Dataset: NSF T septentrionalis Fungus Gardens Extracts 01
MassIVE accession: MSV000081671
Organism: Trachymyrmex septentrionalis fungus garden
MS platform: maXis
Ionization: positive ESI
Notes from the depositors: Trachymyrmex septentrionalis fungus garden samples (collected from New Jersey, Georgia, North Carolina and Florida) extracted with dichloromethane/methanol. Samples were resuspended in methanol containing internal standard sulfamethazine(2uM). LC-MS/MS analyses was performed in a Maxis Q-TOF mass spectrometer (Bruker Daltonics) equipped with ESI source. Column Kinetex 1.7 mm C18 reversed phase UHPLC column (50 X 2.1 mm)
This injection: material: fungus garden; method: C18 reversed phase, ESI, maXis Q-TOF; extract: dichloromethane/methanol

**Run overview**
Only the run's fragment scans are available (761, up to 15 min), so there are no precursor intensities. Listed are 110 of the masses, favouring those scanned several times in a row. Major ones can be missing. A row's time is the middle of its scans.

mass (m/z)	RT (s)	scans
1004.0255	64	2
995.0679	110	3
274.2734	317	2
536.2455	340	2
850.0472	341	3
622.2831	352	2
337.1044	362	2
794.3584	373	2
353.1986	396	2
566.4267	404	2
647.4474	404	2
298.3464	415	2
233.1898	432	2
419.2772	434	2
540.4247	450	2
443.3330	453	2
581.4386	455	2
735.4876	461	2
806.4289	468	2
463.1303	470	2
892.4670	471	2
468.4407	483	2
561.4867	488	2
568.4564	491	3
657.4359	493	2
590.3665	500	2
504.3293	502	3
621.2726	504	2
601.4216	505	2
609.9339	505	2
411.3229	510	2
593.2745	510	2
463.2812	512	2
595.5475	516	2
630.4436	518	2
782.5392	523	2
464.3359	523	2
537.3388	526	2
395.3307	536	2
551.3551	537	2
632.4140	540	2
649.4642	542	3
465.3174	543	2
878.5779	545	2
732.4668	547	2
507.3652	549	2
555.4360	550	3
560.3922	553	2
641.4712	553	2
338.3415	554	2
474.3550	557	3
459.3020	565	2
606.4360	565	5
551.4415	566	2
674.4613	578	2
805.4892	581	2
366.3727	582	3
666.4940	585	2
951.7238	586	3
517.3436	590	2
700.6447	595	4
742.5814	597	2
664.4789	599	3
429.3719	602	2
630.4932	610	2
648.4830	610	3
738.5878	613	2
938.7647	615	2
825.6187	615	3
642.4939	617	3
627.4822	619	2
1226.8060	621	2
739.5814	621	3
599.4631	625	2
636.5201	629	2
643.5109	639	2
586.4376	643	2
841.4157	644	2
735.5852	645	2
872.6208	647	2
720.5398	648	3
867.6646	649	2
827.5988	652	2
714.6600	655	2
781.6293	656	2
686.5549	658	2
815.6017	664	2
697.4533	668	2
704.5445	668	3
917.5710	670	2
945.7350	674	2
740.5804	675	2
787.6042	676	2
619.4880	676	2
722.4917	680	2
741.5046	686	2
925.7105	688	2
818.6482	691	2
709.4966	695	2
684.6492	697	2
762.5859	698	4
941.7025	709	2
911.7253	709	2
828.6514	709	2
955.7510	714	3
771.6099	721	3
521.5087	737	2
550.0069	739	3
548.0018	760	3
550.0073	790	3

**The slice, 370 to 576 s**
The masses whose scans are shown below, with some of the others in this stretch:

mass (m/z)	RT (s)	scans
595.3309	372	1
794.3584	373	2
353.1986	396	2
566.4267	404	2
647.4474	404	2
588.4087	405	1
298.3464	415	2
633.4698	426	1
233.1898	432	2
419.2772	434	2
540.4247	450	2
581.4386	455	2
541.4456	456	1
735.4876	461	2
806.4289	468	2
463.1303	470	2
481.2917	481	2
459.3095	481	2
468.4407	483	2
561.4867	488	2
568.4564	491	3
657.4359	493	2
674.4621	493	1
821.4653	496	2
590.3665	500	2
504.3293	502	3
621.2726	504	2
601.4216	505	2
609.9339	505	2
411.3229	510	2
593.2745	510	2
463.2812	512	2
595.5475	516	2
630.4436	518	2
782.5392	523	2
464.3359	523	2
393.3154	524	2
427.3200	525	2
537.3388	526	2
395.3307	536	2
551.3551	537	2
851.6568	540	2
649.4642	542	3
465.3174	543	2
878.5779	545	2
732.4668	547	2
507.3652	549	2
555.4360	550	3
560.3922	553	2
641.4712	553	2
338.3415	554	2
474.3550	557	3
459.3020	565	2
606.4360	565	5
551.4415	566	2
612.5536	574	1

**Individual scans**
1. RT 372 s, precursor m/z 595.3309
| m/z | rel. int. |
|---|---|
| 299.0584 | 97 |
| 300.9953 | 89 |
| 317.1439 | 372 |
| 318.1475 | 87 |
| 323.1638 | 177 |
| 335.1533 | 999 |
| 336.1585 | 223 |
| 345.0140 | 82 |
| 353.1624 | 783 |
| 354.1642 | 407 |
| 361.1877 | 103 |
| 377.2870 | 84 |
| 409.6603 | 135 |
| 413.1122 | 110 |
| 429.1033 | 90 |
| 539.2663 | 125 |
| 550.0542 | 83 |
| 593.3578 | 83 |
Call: No confident formula. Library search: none.

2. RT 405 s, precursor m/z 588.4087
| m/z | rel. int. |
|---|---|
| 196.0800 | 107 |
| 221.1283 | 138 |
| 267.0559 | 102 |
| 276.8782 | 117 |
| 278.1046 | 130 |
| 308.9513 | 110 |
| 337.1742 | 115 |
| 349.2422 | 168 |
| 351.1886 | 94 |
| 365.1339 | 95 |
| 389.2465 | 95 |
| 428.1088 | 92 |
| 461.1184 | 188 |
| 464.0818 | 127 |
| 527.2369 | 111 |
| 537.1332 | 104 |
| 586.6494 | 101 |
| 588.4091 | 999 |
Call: Composition C30H55N5NaO5+; not identified further. Another ion of the same compound would help confirm this.

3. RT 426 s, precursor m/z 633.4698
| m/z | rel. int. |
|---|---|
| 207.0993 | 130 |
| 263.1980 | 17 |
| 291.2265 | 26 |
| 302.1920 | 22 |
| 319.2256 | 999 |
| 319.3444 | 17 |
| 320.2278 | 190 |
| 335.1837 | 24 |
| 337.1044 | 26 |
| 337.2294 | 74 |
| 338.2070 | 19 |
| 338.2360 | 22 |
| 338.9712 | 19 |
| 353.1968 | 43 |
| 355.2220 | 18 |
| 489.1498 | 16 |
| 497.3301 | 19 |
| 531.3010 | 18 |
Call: Ion formula probably C36H66NaO7+. Another ion of the same compound would help confirm this. Estimated probability 0.52.
Peak formulas, by exact mass:
- 353.1968 C19H29O6+
- 207.0993 C10H16NaO3+

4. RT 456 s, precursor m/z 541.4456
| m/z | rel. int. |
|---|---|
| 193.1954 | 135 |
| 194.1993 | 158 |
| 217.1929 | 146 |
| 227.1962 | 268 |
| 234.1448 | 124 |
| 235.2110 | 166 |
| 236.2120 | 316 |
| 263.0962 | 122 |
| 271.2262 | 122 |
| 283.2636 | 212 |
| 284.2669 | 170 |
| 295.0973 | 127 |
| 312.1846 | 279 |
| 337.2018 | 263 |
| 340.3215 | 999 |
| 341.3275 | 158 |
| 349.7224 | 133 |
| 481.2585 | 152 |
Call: Ion formula probably C32H61O6+. Some main peaks are unassigned, so the spectrum may be mixed.

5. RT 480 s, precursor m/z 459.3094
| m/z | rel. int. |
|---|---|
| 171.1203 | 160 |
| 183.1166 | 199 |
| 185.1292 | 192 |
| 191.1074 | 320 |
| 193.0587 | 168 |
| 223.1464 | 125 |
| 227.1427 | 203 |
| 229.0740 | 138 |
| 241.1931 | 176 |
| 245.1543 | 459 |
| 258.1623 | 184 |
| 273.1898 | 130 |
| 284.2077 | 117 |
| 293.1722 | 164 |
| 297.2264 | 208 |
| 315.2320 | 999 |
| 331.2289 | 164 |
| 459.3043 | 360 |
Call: C28H43O5+; most likely C28H42O5 as [M+H]+. No structure assigned.

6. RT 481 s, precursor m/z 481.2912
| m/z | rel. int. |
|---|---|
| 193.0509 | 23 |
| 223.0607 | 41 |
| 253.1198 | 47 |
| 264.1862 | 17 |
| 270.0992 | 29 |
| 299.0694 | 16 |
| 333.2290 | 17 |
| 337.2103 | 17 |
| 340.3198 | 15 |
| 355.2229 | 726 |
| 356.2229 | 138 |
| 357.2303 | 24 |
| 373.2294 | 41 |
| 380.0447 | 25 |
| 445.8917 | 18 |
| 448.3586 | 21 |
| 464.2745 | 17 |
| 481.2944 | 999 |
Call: Elutes with scan 5, and the two masses fit one molecule, C28H42O5, as [M+H]+ there and [M+Na]+ here. So this ion is probably C28H42NaO5+.
Peak formulas, by exact mass:
- 481.2944 C28H42NaO5+ (precursor)
- 355.2229 C21H32NaO3+
- 253.1198 C15H18NaO2+
- 223.0607 C11H11O5+
Structure candidates for C28H42O5 [M+Na]+, most likely first:
- Chaxine B, CC(C)C(C)C=CC(C)C1CCC2C(=CC(=O)OC3(C)CCC(O)CC3=O)C(=O)CCC21C 0.29
- CC(C)C(C)C=CC(C)C1CCC2C(=CC(=O)OC3CCC(C)(O)C(=O)C3)C(=O)CCC21C 0.04
- none of these 0.67

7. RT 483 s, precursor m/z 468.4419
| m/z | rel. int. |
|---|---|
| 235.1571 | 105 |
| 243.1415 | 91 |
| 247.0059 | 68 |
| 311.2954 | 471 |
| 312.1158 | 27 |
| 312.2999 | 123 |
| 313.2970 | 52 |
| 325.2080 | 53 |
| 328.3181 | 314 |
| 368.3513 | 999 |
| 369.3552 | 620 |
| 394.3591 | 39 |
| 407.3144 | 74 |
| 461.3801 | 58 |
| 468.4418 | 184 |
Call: Composition C29H58NO3+; not identified further. This scan alone may not settle the call. Estimated probability 0.92.
Peak formulas, by exact mass:
- 468.4418 C29H58NO3+ (precursor)
- 368.3513 C23H46NO2+
- 311.2954 C20H39O2+

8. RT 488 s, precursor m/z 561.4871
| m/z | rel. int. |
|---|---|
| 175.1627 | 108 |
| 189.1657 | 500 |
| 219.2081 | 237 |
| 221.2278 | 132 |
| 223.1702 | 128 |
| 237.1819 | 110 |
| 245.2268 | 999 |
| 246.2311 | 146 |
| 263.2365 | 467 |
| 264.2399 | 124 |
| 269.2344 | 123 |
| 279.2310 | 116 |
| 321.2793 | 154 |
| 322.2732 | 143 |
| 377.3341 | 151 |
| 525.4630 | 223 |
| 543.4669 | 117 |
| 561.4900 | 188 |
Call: Composition C36H65O4+; not identified further.

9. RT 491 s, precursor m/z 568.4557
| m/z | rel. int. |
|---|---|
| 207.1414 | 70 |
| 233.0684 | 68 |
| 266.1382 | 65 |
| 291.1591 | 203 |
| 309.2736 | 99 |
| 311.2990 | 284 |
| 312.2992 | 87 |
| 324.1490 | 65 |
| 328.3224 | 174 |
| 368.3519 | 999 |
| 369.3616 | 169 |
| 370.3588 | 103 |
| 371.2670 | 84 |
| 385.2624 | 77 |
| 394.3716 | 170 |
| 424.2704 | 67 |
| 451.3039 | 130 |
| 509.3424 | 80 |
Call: Ion formula probably C33H62NO6+. This scan alone may not settle the call. Estimated probability 0.78.
Peak formulas, by exact mass:
- 368.3519 C23H46NO2+
- 291.1591 C17H23O4+
- 266.1382 C14H20NO4+

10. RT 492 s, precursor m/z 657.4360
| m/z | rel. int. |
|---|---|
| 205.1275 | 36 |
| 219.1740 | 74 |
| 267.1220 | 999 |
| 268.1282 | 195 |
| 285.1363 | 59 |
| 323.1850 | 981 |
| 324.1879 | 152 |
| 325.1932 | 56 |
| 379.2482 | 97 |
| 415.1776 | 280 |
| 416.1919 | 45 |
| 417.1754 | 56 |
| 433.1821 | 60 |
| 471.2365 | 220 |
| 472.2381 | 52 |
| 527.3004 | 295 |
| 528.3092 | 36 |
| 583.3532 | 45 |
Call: [M+H]+ of C39H60O8; best candidate, uncertain: CC(C)(C)c1cc(CCC(=O)OCC(CO)(CO)COC(=O)CCc2cc(C(C)(C)C)c(O)c(C(C)(C)C)c2)cc(C(C)(C)C)c1O. Estimated probability 0.62. Class: Benzene and substituted derivatives.
Peak formulas, by exact mass:
- 527.3004 C31H43O7+
- 471.2365 C27H35O7+
- 379.2482 C22H35O5+
- 323.1850 C18H27O5+
- 267.1220 C14H19O5+
- 219.1740 C15H23O+
Structure candidates for C39H60O8 [M+H]+, most likely first:
- CC(C)(C)c1cc(CCC(=O)OCC(CO)(CO)COC(=O)CCc2cc(C(C)(C)C)c(O)c(C(C)(C)C)c2)cc(C(C)(C)C)c1O 0.62
- CC(C)(C)c1cc(CCC(=O)OCC(C)(COC(=O)CCc2cc(C(C)(C)C)c(O)c(C(C)(C)C)c2)C(O)O)cc(C(C)(C)C)c1O 0.07
- none of these 0.31

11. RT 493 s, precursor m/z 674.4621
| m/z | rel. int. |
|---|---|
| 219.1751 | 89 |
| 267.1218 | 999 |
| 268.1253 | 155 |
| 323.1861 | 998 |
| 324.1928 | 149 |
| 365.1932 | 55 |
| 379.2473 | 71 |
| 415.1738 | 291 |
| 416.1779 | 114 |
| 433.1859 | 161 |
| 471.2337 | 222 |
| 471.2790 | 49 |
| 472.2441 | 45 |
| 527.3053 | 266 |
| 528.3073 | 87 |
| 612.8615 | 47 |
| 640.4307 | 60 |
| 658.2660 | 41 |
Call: Appears at about the same time as scan 10, and together they fit one molecule, C39H60O8, as [M+H]+ there and [M+NH4]+ here. [M+NH4]+ of C39H60O8, probably CC(C)(C)c1cc(CCC(=O)OCC(CO)(CO)COC(=O)CCc2cc(C(C)(C)C)c(O)c(C(C)(C)C)c2)cc(C(C)(C)C)c1O. Estimated probability 0.75.
Peak formulas, by exact mass:
- 433.1859 C23H29O8+
- 379.2473 C22H35O5+
- 324.1928 C18H28O5+•
- 323.1861 C18H27O5+
- 267.1218 C14H19O5+
- 219.1751 C15H23O+ (*Cc1cc(C(C)(C)C)c(O)c(C(C)(C)C)c1)
Structure candidates for C39H60O8 [M+NH4]+, most likely first:
- CC(C)(C)c1cc(CCC(=O)OCC(CO)(CO)COC(=O)CCc2cc(C(C)(C)C)c(O)c(C(C)(C)C)c2)cc(C(C)(C)C)c1O 0.75
- none of these 0.25

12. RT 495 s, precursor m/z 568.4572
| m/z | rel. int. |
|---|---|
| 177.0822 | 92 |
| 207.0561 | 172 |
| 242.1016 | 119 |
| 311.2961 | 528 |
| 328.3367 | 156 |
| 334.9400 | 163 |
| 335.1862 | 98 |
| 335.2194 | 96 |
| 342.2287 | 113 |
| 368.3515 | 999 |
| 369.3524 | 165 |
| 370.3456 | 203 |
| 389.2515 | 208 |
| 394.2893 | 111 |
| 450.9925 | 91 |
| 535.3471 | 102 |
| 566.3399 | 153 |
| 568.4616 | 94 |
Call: Ion formula probably C33H62NO6+.

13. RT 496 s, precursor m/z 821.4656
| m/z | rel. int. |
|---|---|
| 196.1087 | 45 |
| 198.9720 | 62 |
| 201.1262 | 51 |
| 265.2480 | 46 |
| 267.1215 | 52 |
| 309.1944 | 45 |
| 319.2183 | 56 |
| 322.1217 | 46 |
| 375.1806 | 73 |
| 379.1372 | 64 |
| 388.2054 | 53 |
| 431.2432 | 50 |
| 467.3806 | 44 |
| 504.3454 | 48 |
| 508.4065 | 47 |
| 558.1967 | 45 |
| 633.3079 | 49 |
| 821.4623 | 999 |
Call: Ion formula probably C42H70NaO14+.

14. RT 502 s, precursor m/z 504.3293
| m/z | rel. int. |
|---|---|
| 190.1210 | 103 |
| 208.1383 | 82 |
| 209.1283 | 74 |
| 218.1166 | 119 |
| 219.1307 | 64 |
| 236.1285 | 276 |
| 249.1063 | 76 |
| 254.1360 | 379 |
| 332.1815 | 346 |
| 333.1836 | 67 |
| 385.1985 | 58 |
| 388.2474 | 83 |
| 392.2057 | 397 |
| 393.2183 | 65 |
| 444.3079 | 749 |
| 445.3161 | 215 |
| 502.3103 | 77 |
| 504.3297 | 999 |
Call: Ion formula probably C27H47NNaO6+. Estimated probability 0.61.
Peak formulas, by exact mass:
- 504.3297 C27H47NNaO6+ (precursor)
- 444.3079 C25H43NNaO4+
- 392.2057 C19H31NNaO6+
- 332.1815 C17H27NNaO4+
- 254.1360 C11H21NNaO4+
- 236.1285 C13H18NO3+
- 218.1166 C13H16NO2+
- 190.1210 C10H17NNaO+

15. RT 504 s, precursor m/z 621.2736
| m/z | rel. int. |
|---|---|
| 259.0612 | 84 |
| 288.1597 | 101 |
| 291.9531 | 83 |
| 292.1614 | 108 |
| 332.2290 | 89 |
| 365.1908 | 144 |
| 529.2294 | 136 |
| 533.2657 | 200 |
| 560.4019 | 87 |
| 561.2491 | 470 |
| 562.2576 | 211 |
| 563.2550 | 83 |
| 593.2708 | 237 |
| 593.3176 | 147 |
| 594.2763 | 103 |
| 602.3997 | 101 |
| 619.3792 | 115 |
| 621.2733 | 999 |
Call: Ion formula probably C36H37N4O6+. This scan alone may not settle the call.

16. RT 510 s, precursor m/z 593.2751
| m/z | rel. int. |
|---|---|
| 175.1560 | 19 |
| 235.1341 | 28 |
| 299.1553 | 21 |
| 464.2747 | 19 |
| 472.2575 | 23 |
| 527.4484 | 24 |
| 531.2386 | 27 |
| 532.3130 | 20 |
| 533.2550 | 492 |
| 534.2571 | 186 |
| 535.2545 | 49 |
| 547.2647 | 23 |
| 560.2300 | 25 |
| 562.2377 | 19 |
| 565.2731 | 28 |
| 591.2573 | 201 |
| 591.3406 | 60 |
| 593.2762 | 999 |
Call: Ion formula probably C35H37N4O5+.

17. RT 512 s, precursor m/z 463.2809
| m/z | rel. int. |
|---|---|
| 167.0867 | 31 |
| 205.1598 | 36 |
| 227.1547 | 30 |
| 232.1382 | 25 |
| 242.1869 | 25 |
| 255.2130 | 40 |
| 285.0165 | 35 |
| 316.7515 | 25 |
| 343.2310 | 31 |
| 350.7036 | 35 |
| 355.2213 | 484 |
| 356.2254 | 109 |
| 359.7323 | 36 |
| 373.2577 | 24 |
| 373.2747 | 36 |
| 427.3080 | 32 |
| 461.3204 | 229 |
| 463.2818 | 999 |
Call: Ion formula probably C28H40NaO4+. This scan alone may not settle the call.

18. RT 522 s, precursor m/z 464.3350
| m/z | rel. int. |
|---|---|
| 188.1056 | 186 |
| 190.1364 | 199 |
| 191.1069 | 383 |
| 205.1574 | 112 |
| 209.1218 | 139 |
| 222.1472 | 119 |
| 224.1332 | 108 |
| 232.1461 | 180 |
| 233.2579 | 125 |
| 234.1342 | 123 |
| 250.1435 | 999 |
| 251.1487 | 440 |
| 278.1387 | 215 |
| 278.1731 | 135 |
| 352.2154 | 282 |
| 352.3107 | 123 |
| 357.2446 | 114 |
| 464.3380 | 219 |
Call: Ion formula probably C27H46NO5+. This scan alone may not settle the call. Estimated probability 0.79.
Peak formulas, by exact mass:
- 464.3380 C27H46NO5+ (precursor)
- 352.3107 C26H40+•
- 278.1387 C15H20NO4+
- 250.1435 C14H20NO3+
- 234.1342 C10H20NO5+
- 232.1461 C15H20O2+•
- 191.1069 C12H15O2+

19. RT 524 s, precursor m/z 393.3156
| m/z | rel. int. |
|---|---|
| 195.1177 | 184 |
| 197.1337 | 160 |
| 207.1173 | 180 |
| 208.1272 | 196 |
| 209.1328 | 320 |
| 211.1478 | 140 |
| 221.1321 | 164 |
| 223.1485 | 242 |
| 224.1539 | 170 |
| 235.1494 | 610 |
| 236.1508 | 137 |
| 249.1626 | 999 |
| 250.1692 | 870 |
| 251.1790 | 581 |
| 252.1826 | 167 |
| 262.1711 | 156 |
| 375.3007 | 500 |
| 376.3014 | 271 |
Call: Ion formula probably C28H41O+. This scan alone may not settle the call.

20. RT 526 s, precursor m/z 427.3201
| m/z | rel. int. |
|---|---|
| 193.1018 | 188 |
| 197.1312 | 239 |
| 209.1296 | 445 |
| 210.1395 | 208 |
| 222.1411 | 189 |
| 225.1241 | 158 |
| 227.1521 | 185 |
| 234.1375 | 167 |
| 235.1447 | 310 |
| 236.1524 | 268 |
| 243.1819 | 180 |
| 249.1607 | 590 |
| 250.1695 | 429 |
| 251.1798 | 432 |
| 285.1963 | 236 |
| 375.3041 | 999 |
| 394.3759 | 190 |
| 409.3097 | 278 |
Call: Ion formula probably C28H43O3+. Some main peaks are unassigned, so the spectrum may be mixed.

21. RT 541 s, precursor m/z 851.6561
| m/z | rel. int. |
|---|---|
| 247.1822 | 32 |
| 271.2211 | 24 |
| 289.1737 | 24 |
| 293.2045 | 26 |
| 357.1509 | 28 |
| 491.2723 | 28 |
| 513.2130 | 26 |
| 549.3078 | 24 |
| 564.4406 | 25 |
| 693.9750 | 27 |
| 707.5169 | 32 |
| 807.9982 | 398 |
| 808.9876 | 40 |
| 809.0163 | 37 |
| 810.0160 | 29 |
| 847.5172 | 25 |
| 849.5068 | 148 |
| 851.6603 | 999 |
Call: Ion formula probably C48H92NaO10+. Another ion of the same compound would help confirm this.

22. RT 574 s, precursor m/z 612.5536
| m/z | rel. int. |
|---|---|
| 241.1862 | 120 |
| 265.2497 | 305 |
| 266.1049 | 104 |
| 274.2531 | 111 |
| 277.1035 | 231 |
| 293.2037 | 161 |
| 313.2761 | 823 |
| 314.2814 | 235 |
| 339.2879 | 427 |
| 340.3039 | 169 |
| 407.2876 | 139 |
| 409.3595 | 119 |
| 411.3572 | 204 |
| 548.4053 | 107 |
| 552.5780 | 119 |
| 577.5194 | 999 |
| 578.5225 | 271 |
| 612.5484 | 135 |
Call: Ion formula probably C37H74NO5+. Estimated probability 0.83. Class: Glycerolipids.
Peak formulas, by exact mass:
- 612.5484 C37H74NO5+ (precursor)
- 577.5194 C37H69O4+
- 339.2879 C21H39O3+
- 313.2761 C22H35N+•
- 274.2531 C19H32N+

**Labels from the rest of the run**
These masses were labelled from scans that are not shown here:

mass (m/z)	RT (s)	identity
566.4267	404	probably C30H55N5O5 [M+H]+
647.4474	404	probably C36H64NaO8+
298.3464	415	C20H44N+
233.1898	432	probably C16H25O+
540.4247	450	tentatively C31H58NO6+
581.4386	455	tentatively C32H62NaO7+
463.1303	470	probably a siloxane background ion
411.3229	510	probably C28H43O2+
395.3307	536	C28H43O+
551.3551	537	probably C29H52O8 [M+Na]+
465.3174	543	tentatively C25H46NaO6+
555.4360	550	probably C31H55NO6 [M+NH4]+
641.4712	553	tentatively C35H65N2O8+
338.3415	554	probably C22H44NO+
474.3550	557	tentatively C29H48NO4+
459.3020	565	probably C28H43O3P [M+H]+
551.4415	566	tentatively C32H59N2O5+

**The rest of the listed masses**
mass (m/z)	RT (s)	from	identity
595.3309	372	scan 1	unlabelled
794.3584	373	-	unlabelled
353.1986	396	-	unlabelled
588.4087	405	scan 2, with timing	probably [M+Na]+ of the molecule that gives 566.4267 (C30H55N5O5)
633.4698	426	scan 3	tentatively C36H66NaO7+
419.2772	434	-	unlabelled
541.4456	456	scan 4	tentatively C32H61O6+ (the spectrum may be mixed)
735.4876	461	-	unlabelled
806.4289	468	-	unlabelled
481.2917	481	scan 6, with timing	probably [M+Na]+ of the molecule that gives 459.3095 (C28H42O5)
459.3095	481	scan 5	probably C28H42O5 [M+H]+
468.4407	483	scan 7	probably C29H58NO3+
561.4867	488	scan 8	probably C36H65O4+
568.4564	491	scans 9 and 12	tentatively C33H62NO6+
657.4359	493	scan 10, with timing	probably [M+H]+ of the molecule that gives 674.4621 (C39H60O8), usually a lab contaminant
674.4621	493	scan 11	likely CC(C)(C)c1cc(CCC(=O)OCC(CO)(CO)COC(=O)CCc2cc(C(C)(C)C)c(O)c(C(C)(C)C)c2)cc(C(C)(C)C)c1O, C39H60O8 [M+NH4]+, usually a lab contaminant
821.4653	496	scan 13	tentatively C42H70NaO14+
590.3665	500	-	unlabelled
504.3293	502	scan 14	tentatively C27H47NNaO6+
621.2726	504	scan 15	tentatively C36H37N4O6+
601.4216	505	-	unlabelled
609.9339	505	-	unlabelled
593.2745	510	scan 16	tentatively C35H37N4O5+
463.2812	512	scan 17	tentatively C28H40NaO4+
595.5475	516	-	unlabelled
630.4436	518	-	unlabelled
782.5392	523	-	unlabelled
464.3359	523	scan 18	tentatively C27H46NO5+
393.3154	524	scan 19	tentatively C28H41O+
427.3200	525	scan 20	tentatively C28H43O3+ (the spectrum may be mixed)
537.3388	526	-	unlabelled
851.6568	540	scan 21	tentatively C48H92NaO10+
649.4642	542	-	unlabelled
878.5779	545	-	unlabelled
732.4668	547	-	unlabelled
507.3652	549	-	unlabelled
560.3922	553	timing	probably [M+Na]+ of the molecule that gives 555.4360 (C31H55NO6)
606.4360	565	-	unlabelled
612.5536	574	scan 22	tentatively C37H74NO5+

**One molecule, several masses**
- At 404 s, 2 masses probably come from one molecule, C30H55N5O5: 566.4267 [M+H]+ and 588.4087 [M+Na]+.
- At 481 s, 2 masses probably come from one molecule, C28H42O5: 459.3095 [M+H]+ and 481.2917 [M+Na]+.
- At 493 s, 2 masses probably come from one molecule, likely CC(C)(C)c1cc(CCC(=O)OCC(CO)(CO)COC(=O)CCc2cc(C(C)(C)C)c(O)c(C(C)(C)C)c2)cc(C(C)(C)C)c1O (C39H60O8), usually a lab contaminant: 674.4621 [M+NH4]+ and 657.4359 [M+H]+.
- At 550 s, 2 masses probably come from one molecule, C31H55NO6: 555.4360 [M+NH4]+ and 560.3922 [M+Na]+.